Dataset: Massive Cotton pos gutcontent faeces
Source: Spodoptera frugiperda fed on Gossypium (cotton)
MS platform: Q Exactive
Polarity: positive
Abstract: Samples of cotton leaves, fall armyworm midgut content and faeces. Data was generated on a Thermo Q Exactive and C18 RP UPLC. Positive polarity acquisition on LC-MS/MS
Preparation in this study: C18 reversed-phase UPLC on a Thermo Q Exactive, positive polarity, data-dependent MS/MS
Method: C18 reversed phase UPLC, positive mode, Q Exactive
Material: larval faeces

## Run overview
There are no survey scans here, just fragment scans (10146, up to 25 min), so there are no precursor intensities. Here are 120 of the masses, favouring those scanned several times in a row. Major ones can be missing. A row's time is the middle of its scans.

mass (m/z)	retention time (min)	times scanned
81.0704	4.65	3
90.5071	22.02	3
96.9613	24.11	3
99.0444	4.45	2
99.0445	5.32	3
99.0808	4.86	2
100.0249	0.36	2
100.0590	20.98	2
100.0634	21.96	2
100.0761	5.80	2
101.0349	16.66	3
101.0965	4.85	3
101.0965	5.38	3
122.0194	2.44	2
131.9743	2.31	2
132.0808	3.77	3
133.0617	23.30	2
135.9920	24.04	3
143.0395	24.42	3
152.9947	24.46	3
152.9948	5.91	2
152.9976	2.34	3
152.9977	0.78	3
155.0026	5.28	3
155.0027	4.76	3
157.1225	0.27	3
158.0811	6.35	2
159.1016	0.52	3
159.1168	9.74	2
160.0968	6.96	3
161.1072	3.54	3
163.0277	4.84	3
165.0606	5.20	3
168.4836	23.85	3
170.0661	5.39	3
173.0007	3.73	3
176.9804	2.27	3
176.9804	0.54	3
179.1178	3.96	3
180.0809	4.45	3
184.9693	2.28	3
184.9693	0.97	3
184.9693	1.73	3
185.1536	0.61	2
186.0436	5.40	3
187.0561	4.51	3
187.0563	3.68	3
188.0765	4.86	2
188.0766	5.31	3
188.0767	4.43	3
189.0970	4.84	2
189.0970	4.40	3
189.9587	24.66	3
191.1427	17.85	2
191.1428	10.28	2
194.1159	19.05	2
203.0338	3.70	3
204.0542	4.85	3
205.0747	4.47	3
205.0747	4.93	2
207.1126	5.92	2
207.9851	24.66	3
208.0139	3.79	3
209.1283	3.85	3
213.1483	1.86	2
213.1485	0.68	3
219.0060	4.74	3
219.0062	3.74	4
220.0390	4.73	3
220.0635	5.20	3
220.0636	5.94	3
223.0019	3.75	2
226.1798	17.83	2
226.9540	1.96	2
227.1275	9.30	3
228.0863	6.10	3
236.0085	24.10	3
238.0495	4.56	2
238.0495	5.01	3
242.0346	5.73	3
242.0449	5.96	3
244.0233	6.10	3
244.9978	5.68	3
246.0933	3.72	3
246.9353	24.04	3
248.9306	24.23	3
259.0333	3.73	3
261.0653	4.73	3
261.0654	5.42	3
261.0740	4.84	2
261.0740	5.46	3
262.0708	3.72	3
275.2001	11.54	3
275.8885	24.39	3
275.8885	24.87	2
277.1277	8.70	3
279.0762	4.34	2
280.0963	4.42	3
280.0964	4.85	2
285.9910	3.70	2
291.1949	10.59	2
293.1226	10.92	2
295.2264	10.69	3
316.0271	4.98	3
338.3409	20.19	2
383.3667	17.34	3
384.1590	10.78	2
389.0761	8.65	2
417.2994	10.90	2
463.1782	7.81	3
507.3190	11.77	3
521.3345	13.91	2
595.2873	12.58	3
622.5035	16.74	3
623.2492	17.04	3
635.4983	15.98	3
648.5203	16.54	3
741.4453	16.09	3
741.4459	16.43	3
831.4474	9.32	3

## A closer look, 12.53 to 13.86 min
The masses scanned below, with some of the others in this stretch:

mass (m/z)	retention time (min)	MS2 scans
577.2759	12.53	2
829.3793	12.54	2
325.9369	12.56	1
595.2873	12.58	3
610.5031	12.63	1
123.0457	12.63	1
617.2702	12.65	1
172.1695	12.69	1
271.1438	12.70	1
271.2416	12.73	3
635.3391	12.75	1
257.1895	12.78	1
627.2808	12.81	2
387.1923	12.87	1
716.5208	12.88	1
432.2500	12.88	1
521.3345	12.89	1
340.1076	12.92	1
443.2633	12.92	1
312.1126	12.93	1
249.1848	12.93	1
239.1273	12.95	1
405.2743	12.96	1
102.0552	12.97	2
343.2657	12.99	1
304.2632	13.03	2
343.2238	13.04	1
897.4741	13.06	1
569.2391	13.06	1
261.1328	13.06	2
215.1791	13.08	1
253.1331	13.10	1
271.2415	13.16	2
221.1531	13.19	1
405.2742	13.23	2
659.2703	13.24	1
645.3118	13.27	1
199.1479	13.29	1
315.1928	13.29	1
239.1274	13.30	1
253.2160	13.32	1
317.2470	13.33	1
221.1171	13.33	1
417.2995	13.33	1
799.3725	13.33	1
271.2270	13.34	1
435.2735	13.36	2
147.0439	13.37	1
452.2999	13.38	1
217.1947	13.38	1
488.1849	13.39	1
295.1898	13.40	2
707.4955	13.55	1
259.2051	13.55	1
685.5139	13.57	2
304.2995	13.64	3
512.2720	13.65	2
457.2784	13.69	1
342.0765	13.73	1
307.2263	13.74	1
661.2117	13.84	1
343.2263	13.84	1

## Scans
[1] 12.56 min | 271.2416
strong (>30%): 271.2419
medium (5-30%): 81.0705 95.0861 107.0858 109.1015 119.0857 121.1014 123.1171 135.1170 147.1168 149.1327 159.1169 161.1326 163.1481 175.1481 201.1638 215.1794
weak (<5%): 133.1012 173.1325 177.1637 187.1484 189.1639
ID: Composition C20H31+; not identified further.
Peak formulas, by exact mass: 271.2419 C20H31+ (precursor); 215.1794 C16H23+ (C4H8 lost); 201.1638 C15H21+ (C5H10 lost); 189.1639 C14H21+ (C6H10 lost); 187.1484 C14H19+ (C6H12 lost); 177.1637 C13H21+ (C7H10 lost); 175.1481 C13H19+ (C7H12 lost); 173.1325 C13H17+ (C7H14 lost); 163.1481 C12H19+; 161.1326 C12H17+; 159.1169 C12H15+; 149.1327 C11H17+; 147.1168 C11H15+; 135.1170 C10H15+; 133.1012 C10H13+; 123.1171 C9H15+; 121.1014 C9H13+; 119.0857 C9H11+; 109.1015 C8H13+; 107.0858 C8H11+; 95.0861 C7H11+; 81.0705 C6H9+

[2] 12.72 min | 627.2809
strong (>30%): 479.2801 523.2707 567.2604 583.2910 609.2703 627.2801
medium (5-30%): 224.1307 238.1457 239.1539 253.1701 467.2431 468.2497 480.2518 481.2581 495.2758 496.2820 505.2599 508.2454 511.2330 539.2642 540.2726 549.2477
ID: Likely formula C35H38N4O7 ([M+H]+, ion C35H39N4O7+). Likely class: Tetrapyrroles and derivatives.
Peak formulas, by exact mass: 627.2801 C35H39N4O7+ (precursor); 609.2703 C35H37N4O6+ (H2O lost); 583.2910 C34H39N4O5+ (CO2 lost); 567.2604 C33H35N4O5+ (C2H4O2 lost); 508.2454 C28H34N3O6+; 468.2497 C26H34N3O5+; 467.2431 C28H35O6+; 253.1701 C17H21N2+; 239.1539 C16H19N2+

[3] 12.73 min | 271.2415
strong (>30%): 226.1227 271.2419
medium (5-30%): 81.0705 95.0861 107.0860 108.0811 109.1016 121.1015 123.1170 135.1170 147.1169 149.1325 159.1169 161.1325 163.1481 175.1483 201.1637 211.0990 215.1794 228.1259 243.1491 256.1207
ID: Composition C20H31+; not identified further.
Peak formulas, by exact mass: 271.2419 C20H31+ (precursor); 215.1794 C16H23+ (C4H8 lost); 201.1637 C15H21+ (C5H10 lost); 175.1483 C13H19+ (C7H12 lost); 163.1481 C12H19+; 161.1325 C12H17+; 159.1169 C12H15+; 149.1325 C11H17+; 147.1169 C11H15+; 135.1170 C10H15+; 123.1170 C9H15+; 121.1015 C9H13+; 109.1016 C8H13+; 107.0860 C8H11+; 95.0861 C7H11+; 81.0705 C6H9+

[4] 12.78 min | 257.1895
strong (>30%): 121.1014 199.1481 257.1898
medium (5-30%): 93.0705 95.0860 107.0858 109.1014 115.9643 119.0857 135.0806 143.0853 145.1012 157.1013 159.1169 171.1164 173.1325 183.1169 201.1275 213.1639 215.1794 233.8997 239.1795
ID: Composition C18H25O+; not identified further. Likely class: Prenol lipids.
Peak formulas, by exact mass: 257.1898 C18H25O+ (precursor); 239.1795 C18H23+ (H2O lost); 215.1794 C16H23+ (C2H2O lost); 213.1639 C16H21+ (C2H4O lost); 201.1275 C14H17O+ (C4H8 lost); 199.1481 C15H19+ (C3H6O lost); 183.1169 C14H15+ (C4H10O lost); 173.1325 C13H17+ (C5H8O lost); 171.1164 C13H15+ (C5H10O lost); 159.1169 C12H15+ (C6H10O lost); 157.1013 C12H13+; 145.1012 C11H13+; 143.0853 C11H11+; 135.0806 C9H11O+; 121.1014 C9H13+; 119.0857 C9H11+; 109.1014 C8H13+; 107.0858 C8H11+; 95.0860 C7H11+; 93.0705 C7H9+

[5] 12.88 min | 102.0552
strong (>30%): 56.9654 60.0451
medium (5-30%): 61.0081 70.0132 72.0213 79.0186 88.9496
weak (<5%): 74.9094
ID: Composition C4H8NO2+; not identified further. Likely class: Carboxylic acids and derivatives.
Peak formulas, by exact mass: 60.0451 C2H6NO+ (C2H2O lost)

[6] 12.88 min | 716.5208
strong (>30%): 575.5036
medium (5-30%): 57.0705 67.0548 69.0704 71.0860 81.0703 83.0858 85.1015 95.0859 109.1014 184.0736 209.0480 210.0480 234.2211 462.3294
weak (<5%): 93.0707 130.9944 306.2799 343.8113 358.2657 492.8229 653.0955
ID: Composition C39H75NO8P+; not identified further. Likely class: Glycerophospholipids.
Peak formulas, by exact mass: 575.5036 C37H67O4+; 306.2799 C20H36NO+; 209.0480 C13H7NO2+•; 184.0736 C5H15NO4P+; 109.1014 C8H13+; 95.0859 C7H11+; 93.0707 C7H9+; 85.1015 C6H13+; 83.0858 C6H11+; 81.0703 C6H9+; 71.0860 C5H11+; 69.0704 C5H9+; 67.0548 C5H7+; 57.0705 C4H9+

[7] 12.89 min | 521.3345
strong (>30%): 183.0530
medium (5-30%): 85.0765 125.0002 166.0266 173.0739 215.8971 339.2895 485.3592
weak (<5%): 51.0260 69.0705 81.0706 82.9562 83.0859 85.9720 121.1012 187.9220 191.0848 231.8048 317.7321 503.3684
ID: Ranked ion formulas (unconfirmed): C25H50N2O7P+, score 0.23. Low-mass fragments fit 85.0765 C4H9N2+.

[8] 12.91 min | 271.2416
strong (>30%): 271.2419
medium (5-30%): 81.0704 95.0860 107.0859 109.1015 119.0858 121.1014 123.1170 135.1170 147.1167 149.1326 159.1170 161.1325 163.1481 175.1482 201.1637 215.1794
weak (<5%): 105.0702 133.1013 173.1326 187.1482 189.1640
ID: Composition C20H31+; not identified further.
Peak formulas, by exact mass: 271.2419 C20H31+ (precursor); 215.1794 C16H23+ (C4H8 lost); 201.1637 C15H21+ (C5H10 lost); 189.1640 C14H21+ (C6H10 lost); 187.1482 C14H19+ (C6H12 lost); 175.1482 C13H19+ (C7H12 lost); 173.1326 C13H17+ (C7H14 lost); 163.1481 C12H19+; 161.1325 C12H17+; 159.1170 C12H15+; 149.1326 C11H17+; 147.1167 C11H15+; 135.1170 C10H15+; 133.1013 C10H13+; 123.1170 C9H15+; 121.1014 C9H13+; 119.0858 C9H11+; 109.1015 C8H13+; 107.0859 C8H11+; 105.0702 C8H9+; 95.0860 C7H11+; 81.0704 C6H9+

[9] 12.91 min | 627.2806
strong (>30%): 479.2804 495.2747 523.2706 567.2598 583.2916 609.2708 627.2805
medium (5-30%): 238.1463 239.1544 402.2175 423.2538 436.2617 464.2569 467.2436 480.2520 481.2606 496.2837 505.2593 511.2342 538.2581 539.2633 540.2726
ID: Likely formula C35H38N4O7 ([M+H]+, ion C35H39N4O7+). Likely class: Tetrapyrroles and derivatives.
Peak formulas, by exact mass: 627.2805 C35H39N4O7+ (precursor); 609.2708 C35H37N4O6+ (H2O lost); 583.2916 C34H39N4O5+ (CO2 lost); 567.2598 C33H35N4O5+ (C2H4O2 lost); 511.2342 C30H31N4O4+; 496.2837 C31H36N4O2+•; 402.2175 C25H28N3O2+; 239.1544 C16H19N2+

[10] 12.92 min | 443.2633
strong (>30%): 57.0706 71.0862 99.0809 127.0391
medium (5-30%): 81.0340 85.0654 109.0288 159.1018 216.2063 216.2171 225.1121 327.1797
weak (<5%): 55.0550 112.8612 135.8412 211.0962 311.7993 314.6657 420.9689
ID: Composition C23H39O8+; not identified further.
Peak formulas, by exact mass: 225.1121 C12H17O4+; 159.1018 C8H15O3+; 127.0391 C6H7O3+; 109.0288 C6H5O2+; 99.0809 C6H11O+; 85.0654 C5H9O+; 81.0340 C5H5O+; 71.0862 C5H11+; 57.0706 C4H9+

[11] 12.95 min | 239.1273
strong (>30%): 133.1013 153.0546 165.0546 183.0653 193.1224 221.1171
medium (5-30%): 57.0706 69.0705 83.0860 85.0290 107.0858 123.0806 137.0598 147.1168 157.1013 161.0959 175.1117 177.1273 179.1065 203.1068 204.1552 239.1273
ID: Composition C13H19O4+; not identified further.
Peak formulas, by exact mass: 239.1273 C13H19O4+ (precursor); 221.1171 C13H17O3+ (H2O lost); 203.1068 C13H15O2+ (2 H2O lost); 193.1224 C12H17O2+ (CH2O2 lost); 183.0653 C9H11O4+ (C4H8 lost); 179.1065 C11H15O2+ (C2H4O2 lost); 177.1273 C12H17O+ (CH2O3 lost); 175.1117 C12H15O+ (CH2O2 + H2O lost); 165.0546 C9H9O3+ (C4H10O lost); 161.0959 C11H13O+ (C2H6O3 lost); 157.1013 C12H13+; 153.0546 C8H9O3+ (C5H10O lost); 147.1168 C11H15+ (C2H4O4 lost); 137.0598 C8H9O2+; 133.1013 C10H13+; 123.0806 C8H11O+; 107.0858 C8H11+; 85.0290 C4H5O2+; 83.0860 C6H11+; 69.0705 C5H9+; 57.0706 C4H9+

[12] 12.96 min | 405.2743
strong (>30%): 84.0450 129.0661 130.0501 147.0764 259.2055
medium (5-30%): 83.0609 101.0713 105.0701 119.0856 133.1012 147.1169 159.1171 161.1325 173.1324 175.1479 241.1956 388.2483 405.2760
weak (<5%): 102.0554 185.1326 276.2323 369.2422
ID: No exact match. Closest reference: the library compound, CCCCCCCCCCCC(=O)NC(CCC(N)=O)C(=O)O ([M+H]+ 329.2435), shifted by +76.0313 (+C6H4). 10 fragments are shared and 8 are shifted. Formula C23H36N2O4, [M+H]+. Treat the relationship as a lead only.
Peak formulas, by exact mass: 405.2760 C23H37N2O4+ (precursor); 388.2483 C23H34NO4+ (NH3 lost); 276.2323 C18H30NO+; 259.2055 C18H27O+; 185.1326 C14H17+; 173.1324 C13H17+; 161.1325 C12H17+; 159.1171 C12H15+; 147.1169 C11H15+; 147.0764 C5H11N2O3+; 133.1012 C10H13+; 130.0501 C5H8NO3+; 129.0661 C5H9N2O2+; 102.0554 C4H8NO2+; 101.0713 C4H9N2O+; 84.0450 C4H6NO+; 83.0609 C4H7N2+

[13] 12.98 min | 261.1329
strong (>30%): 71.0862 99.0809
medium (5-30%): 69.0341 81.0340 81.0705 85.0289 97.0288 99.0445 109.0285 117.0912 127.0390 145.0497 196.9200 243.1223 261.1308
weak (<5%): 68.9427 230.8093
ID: Composition C12H21O6+; not identified further.
Peak formulas, by exact mass: 243.1223 C12H19O5+ (H2O lost); 145.0497 C6H9O4+; 127.0390 C6H7O3+; 117.0912 C6H13O2+; 109.0285 C6H5O2+; 99.0809 C6H11O+; 99.0445 C5H7O2+; 97.0288 C5H5O2+; 85.0289 C4H5O2+; 81.0705 C6H9+; 81.0340 C5H5O+; 71.0862 C5H11+; 69.0341 C4H5O+

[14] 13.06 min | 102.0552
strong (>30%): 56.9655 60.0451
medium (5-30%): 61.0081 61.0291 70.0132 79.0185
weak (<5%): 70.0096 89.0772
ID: Composition C4H8NO2+; not identified further. Likely class: Carboxylic acids and derivatives.
Peak formulas, by exact mass: 61.0291 C2H5O2+ (C2H3N lost); 60.0451 C2H6NO+ (C2H2O lost)

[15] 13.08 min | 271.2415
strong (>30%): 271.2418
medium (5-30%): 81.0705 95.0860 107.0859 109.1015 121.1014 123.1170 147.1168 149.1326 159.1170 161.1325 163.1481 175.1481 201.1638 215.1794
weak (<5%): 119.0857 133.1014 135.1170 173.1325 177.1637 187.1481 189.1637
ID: Composition C20H31+; not identified further.
Peak formulas, by exact mass: 271.2418 C20H31+ (precursor); 215.1794 C16H23+ (C4H8 lost); 201.1638 C15H21+ (C5H10 lost); 189.1637 C14H21+ (C6H10 lost); 187.1481 C14H19+ (C6H12 lost); 177.1637 C13H21+ (C7H10 lost); 175.1481 C13H19+ (C7H12 lost); 173.1325 C13H17+ (C7H14 lost); 163.1481 C12H19+; 161.1325 C12H17+; 159.1170 C12H15+; 149.1326 C11H17+; 147.1168 C11H15+; 135.1170 C10H15+; 133.1014 C10H13+; 123.1170 C9H15+; 121.1014 C9H13+; 119.0857 C9H11+; 109.1015 C8H13+; 107.0859 C8H11+; 95.0860 C7H11+; 81.0705 C6H9+

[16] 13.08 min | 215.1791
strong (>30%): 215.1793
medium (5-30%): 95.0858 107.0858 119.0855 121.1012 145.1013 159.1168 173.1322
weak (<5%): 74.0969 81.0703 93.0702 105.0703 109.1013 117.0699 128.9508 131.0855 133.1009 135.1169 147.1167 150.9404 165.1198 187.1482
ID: Composition C16H23+; not identified further.
Peak formulas, by exact mass: 215.1793 C16H23+ (precursor); 187.1482 C14H19+ (C2H4 lost); 173.1322 C13H17+ (C3H6 lost); 159.1168 C12H15+ (C4H8 lost); 147.1167 C11H15+ (C5H8 lost); 145.1013 C11H13+ (C5H10 lost); 135.1169 C10H15+ (C6H8 lost); 133.1009 C10H13+ (C6H10 lost); 131.0855 C10H11+ (C6H12 lost); 121.1012 C9H13+ (C7H10 lost); 119.0855 C9H11+ (C7H12 lost); 117.0699 C9H9+ (C7H14 lost); 109.1013 C8H13+; 107.0858 C8H11+; 105.0703 C8H9+; 95.0858 C7H11+; 93.0702 C7H9+; 81.0703 C6H9+

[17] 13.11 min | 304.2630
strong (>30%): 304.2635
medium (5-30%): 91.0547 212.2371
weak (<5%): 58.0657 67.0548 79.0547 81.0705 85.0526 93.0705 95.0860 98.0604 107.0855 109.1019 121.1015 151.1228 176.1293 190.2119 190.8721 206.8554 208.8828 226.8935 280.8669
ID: Composition C20H34NO+; not identified further.
Peak formulas, by exact mass: 304.2635 C20H34NO+ (precursor); 212.2371 C14H30N+ (C6H4O lost); 121.1015 C9H13+; 109.1019 C8H13+; 107.0855 C8H11+; 98.0604 C5H8NO+; 95.0860 C7H11+; 93.0705 C7H9+; 91.0547 C7H7+; 81.0705 C6H9+; 79.0547 C6H7+; 67.0548 C5H7+; 58.0657 C3H8N+

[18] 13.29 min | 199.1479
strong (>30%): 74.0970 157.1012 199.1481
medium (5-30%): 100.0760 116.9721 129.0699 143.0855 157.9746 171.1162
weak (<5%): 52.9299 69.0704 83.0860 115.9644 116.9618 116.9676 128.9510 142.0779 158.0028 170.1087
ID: Composition C15H19+; not identified further.

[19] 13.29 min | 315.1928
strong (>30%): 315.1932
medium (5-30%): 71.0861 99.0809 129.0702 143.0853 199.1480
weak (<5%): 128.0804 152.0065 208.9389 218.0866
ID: Likely formula C18H28O3 ([M+Na]+, ion C18H28NaO3+). Another ion of the same compound would help confirm this.
Peak formulas, by exact mass: 315.1932 C18H28NaO3+ (precursor); 199.1480 C15H19+; 143.0853 C11H11+; 129.0702 C10H9+; 99.0809 C6H11O+; 71.0861 C5H11+

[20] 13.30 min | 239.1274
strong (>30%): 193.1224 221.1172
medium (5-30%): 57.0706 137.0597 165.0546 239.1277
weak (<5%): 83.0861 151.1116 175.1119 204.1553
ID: Composition C13H19O4+; not identified further.
Peak formulas, by exact mass: 239.1277 C13H19O4+ (precursor); 221.1172 C13H17O3+ (H2O lost); 193.1224 C12H17O2+ (CH2O2 lost); 165.0546 C9H9O3+ (C4H10O lost); 137.0597 C8H9O2+; 57.0706 C4H9+

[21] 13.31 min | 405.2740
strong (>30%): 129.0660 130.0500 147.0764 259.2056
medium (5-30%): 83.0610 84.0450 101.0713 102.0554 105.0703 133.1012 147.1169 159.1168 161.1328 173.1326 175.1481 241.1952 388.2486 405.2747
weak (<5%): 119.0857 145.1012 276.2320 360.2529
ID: Level 3: related to FA 20:4 amide of glutamine, with -C2H4 (-28.0313 Da). 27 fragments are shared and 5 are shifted. So [M+H]+ of C23H36N2O4. Probably C2H4 fewer (chain two carbons shorter); the site is not known. The formula is firmer than the structure.
Peak formulas, by exact mass: 405.2747 C23H37N2O4+ (precursor); 259.2056 C18H27O+; 241.1952 C18H25+; 175.1481 C13H19+; 173.1326 C13H17+; 161.1328 C12H17+; 159.1168 C12H15+; 147.1169 C11H15+; 147.0764 C5H11N2O3+; 145.1012 C11H13+; 133.1012 C10H13+; 130.0500 C5H8NO3+; 129.0660 C5H9N2O2+; 119.0857 C9H11+; 105.0703 C8H9+; 102.0554 C4H8NO2+; 101.0713 C4H9N2O+; 84.0450 C4H6NO+; 83.0610 C4H7N2+

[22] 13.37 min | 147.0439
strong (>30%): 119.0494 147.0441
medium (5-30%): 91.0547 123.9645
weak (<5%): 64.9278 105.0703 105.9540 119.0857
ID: Composition C9H7O2+; not identified further.
Peak formulas, by exact mass: 147.0441 C9H7O2+ (precursor); 119.0494 C8H7O+ (CO lost); 91.0547 C7H7+ (C2O2 lost)

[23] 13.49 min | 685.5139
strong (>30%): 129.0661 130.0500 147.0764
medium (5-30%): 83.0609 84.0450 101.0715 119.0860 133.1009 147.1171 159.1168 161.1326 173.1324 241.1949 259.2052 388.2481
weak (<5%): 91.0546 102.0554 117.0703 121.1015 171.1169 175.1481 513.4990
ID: Likely formula C41H68N2O6 ([M+H]+, ion C41H69N2O6+). Likely class: Carboxylic acids and derivatives.
Peak formulas, by exact mass: 388.2481 C23H34NO4+; 241.1949 C18H25+; 175.1481 C13H19+; 173.1324 C13H17+; 161.1326 C12H17+; 159.1168 C12H15+; 147.1171 C11H15+; 147.0764 C5H11N2O3+; 133.1009 C10H13+; 130.0500 C5H8NO3+; 129.0661 C5H9N2O2+; 119.0860 C9H11+; 117.0703 C9H9+; 102.0554 C4H8NO2+; 101.0715 C4H9N2O+; 91.0546 C7H7+; 84.0450 C4H6NO+; 83.0609 C4H7N2+
Structure candidates for C41H68N2O6 [M+H]+, most likely first: CCCCCC=CCC=CCCCCCCCC(=O)OC(C)C=CCC=CCC=CCCCCCCCC(=O)NC(CCC(N)=O)C(=O)O, p=43%; other, p=57%

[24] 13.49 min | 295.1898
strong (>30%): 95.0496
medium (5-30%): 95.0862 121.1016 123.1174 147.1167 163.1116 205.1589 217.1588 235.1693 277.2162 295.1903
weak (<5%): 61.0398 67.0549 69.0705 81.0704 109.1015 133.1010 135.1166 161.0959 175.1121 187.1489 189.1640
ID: Composition C17H27O4+; not identified further.
Peak formulas, by exact mass: 295.1903 C17H27O4+ (precursor); 235.1693 C15H23O2+ (C2H4O2 lost); 217.1588 C15H21O+ (C2H6O3 lost); 205.1589 C14H21O+ (C3H6O3 lost); 189.1640 C14H21+; 187.1489 C14H19+; 163.1116 C11H15O+; 161.0959 C11H13O+; 147.1167 C11H15+; 135.1166 C10H15+; 133.1010 C10H13+; 123.1174 C9H15+; 121.1016 C9H13+; 109.1015 C8H13+; 95.0862 C7H11+; 95.0496 C6H7O+; 81.0704 C6H9+; 69.0705 C5H9+; 67.0549 C5H7+

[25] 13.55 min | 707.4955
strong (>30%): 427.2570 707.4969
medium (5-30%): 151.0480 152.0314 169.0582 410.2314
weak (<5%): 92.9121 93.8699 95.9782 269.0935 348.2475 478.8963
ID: Likely formula C41H68N2O6 ([M+Na]+, ion C41H68N2NaO6+). Likely class: Carboxylic acids and derivatives.
Peak formulas, by exact mass: 707.4969 C41H68N2NaO6+ (precursor); 427.2570 C23H36N2NaO4+; 410.2314 C23H33NNaO4+; 169.0582 C5H10N2NaO3+; 152.0314 C5H7NNaO3+; 151.0480 C5H8N2NaO2+
Structure candidates for C41H68N2O6 [M+Na]+, most likely first: CCCCCC=CCC=CCCCCCCCC(=O)OC(C)C=CCC=CCC=CCCCCCCCC(=O)NC(CCC(N)=O)C(=O)O, p=16%; CCC=CCC=CCC=CC(CCCCCCC(=O)NC(CCC(N)=O)C(=O)O)OC(=O)CCCCCCCC=CCC=CCCCCC (in silico), p=9%; other, p=75%

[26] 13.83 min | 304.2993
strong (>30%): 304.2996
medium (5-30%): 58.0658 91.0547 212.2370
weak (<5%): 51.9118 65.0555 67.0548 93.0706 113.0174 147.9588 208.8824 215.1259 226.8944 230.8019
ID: [M]+ of C21H38N: Benzododecinium, CCCCCCCCCCCC[N+](C)(C)Cc1ccccc1, or an isomer much like it. Likely class: Benzene and substituted derivatives.
Peak formulas, by exact mass: 304.2996 C21H38N+ (precursor); 212.2370 C14H30N+ (C7H8 lost); 93.0706 C7H9+; 91.0547 C7H7+; 67.0548 C5H7+; 58.0658 C3H8N+

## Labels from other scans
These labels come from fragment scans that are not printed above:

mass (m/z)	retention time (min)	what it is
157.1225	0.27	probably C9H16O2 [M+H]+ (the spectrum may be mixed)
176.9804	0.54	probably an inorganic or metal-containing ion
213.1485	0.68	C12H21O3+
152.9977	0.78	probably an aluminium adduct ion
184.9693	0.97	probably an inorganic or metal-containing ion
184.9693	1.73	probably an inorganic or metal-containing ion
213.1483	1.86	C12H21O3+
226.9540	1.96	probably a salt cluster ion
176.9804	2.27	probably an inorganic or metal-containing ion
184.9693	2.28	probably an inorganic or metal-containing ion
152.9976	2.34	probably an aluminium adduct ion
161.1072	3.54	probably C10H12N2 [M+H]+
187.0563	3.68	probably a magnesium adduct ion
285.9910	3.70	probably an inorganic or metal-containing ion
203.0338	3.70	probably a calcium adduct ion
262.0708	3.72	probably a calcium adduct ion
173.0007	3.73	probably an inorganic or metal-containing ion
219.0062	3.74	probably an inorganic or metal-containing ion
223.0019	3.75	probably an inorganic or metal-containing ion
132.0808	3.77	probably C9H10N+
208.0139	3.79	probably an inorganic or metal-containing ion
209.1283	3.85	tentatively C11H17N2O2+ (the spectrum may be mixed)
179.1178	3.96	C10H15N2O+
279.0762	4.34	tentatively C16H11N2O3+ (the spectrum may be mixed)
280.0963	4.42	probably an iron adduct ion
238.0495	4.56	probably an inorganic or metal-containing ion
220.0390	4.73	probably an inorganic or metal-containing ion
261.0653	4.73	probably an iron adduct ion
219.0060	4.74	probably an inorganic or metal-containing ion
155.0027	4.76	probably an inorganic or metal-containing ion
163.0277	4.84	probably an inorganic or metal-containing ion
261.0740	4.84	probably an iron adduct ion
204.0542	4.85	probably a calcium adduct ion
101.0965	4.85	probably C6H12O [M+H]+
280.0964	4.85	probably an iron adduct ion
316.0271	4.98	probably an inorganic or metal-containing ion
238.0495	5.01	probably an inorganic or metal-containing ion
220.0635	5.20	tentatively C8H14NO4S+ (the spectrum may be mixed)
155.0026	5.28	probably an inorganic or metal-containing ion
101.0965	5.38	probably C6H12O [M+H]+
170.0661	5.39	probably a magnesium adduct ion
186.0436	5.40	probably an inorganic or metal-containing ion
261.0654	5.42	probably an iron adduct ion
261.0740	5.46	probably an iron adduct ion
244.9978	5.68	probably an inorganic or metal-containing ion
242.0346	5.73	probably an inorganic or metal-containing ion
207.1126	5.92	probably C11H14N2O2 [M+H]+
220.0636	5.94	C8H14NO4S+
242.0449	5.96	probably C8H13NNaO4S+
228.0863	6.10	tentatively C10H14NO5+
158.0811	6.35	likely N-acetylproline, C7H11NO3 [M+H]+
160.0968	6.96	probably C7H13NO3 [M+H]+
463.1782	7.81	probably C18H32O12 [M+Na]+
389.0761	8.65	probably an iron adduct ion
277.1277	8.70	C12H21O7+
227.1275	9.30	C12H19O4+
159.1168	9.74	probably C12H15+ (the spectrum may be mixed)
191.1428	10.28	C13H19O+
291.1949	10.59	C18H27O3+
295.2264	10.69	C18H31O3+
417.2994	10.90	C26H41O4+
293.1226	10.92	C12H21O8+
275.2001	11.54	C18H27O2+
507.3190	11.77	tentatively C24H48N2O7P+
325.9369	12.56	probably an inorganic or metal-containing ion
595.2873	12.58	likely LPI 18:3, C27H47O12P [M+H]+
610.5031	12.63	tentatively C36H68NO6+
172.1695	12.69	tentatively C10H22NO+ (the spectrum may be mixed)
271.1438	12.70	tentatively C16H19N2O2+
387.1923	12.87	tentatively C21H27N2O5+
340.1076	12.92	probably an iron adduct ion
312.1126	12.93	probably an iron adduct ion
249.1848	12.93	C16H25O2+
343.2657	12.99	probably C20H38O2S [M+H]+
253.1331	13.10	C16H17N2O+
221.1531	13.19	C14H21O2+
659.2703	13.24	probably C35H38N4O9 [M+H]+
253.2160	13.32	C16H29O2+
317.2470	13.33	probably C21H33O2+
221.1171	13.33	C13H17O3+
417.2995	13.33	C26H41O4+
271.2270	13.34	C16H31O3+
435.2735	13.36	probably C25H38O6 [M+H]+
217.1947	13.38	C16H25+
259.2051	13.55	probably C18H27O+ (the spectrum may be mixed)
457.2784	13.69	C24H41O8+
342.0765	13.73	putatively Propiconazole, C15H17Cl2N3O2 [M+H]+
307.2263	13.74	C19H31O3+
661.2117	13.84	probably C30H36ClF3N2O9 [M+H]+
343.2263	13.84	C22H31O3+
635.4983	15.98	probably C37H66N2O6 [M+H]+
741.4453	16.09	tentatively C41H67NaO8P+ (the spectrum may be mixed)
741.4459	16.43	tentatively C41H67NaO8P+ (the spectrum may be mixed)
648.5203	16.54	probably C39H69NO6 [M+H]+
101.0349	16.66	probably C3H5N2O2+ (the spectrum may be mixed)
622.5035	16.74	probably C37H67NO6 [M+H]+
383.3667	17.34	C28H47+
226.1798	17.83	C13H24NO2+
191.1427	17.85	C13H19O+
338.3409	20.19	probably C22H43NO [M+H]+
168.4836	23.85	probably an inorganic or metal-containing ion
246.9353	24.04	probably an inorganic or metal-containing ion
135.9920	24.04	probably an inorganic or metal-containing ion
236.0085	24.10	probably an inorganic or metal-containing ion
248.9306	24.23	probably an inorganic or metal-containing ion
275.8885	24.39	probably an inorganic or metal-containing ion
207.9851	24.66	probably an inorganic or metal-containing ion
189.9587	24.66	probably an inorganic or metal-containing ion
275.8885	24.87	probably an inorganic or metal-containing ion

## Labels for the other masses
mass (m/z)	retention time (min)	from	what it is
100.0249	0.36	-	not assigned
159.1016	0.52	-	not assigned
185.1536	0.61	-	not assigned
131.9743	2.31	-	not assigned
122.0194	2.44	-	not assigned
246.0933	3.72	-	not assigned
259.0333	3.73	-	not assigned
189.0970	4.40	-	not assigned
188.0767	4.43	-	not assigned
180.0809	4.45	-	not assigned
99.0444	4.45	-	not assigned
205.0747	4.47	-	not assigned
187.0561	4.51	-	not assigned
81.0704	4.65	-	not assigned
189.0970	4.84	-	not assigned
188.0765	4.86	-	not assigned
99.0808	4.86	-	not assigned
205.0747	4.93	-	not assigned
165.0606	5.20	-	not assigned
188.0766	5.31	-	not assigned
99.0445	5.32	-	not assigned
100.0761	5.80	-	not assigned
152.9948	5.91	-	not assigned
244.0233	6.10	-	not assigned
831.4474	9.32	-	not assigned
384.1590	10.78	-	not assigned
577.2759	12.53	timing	probably [M+H-H2O]+ of the molecule that gives 595.2873 (likely LPI 18:3)
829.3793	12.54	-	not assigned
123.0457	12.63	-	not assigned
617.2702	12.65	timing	probably [M+Na]+ of the molecule that gives 595.2873 (likely LPI 18:3)
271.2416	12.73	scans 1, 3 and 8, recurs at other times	C20H31+ (perhaps background, or a peak's tail)
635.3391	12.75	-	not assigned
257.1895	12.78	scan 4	C18H25O+
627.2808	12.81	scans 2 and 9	probably C35H38N4O7 [M+H]+
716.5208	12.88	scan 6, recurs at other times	C39H75NO8P+ (perhaps background, or a peak's tail)
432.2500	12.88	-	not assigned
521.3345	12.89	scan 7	not assigned
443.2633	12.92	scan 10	C23H39O8+
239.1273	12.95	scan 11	C13H19O4+
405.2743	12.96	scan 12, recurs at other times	probably C23H36N2O4 [M+H]+ (perhaps background, or a peak's tail)
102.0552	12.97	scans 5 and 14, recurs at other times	C4H8NO2+ (perhaps background, or a peak's tail)
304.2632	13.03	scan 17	C20H34NO+
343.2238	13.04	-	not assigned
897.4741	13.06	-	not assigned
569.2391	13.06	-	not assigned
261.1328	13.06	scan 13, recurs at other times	C12H21O6+ (perhaps background, or a peak's tail)
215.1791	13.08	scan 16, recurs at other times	C16H23+ (perhaps background, or a peak's tail)
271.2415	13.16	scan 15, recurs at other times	C20H31+ (perhaps background, or a peak's tail)
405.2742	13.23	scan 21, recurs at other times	probably C23H36N2O4 [M+H]+ (perhaps background, or a peak's tail)
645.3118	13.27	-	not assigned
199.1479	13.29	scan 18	probably C15H19+
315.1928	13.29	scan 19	probably C18H28O3 [M+Na]+
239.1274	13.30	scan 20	C13H19O4+
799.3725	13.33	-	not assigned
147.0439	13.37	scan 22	C9H7O2+
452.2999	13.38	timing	probably [M+NH4]+ of the molecule that gives 435.2735 (C25H38O6)
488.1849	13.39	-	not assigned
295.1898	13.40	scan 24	C17H27O4+
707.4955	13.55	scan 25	probably C41H68N2O6 [M+Na]+
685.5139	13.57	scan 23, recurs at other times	probably C41H68N2O6 [M+H]+ (perhaps background, or a peak's tail)
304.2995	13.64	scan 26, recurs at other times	Benzododecinium or an isomer, C21H38N [M]+, usually a lab contaminant (perhaps background, or a peak's tail)
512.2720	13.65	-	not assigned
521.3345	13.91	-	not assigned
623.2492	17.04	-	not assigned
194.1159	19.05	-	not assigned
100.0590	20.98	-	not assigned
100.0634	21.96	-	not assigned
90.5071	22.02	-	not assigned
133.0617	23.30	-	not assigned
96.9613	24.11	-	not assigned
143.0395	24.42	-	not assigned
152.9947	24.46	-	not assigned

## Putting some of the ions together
- At 12.58 min, 3 masses probably come from one molecule, likely LPI 18:3 (C27H47O12P): 595.2873 [M+H]+, 617.2702 [M+Na]+ and 577.2759 [M+H-H2O]+.
- At 13.36 min, 2 masses probably come from one molecule, C25H38O6: 435.2735 [M+H]+ and 452.2999 [M+NH4]+.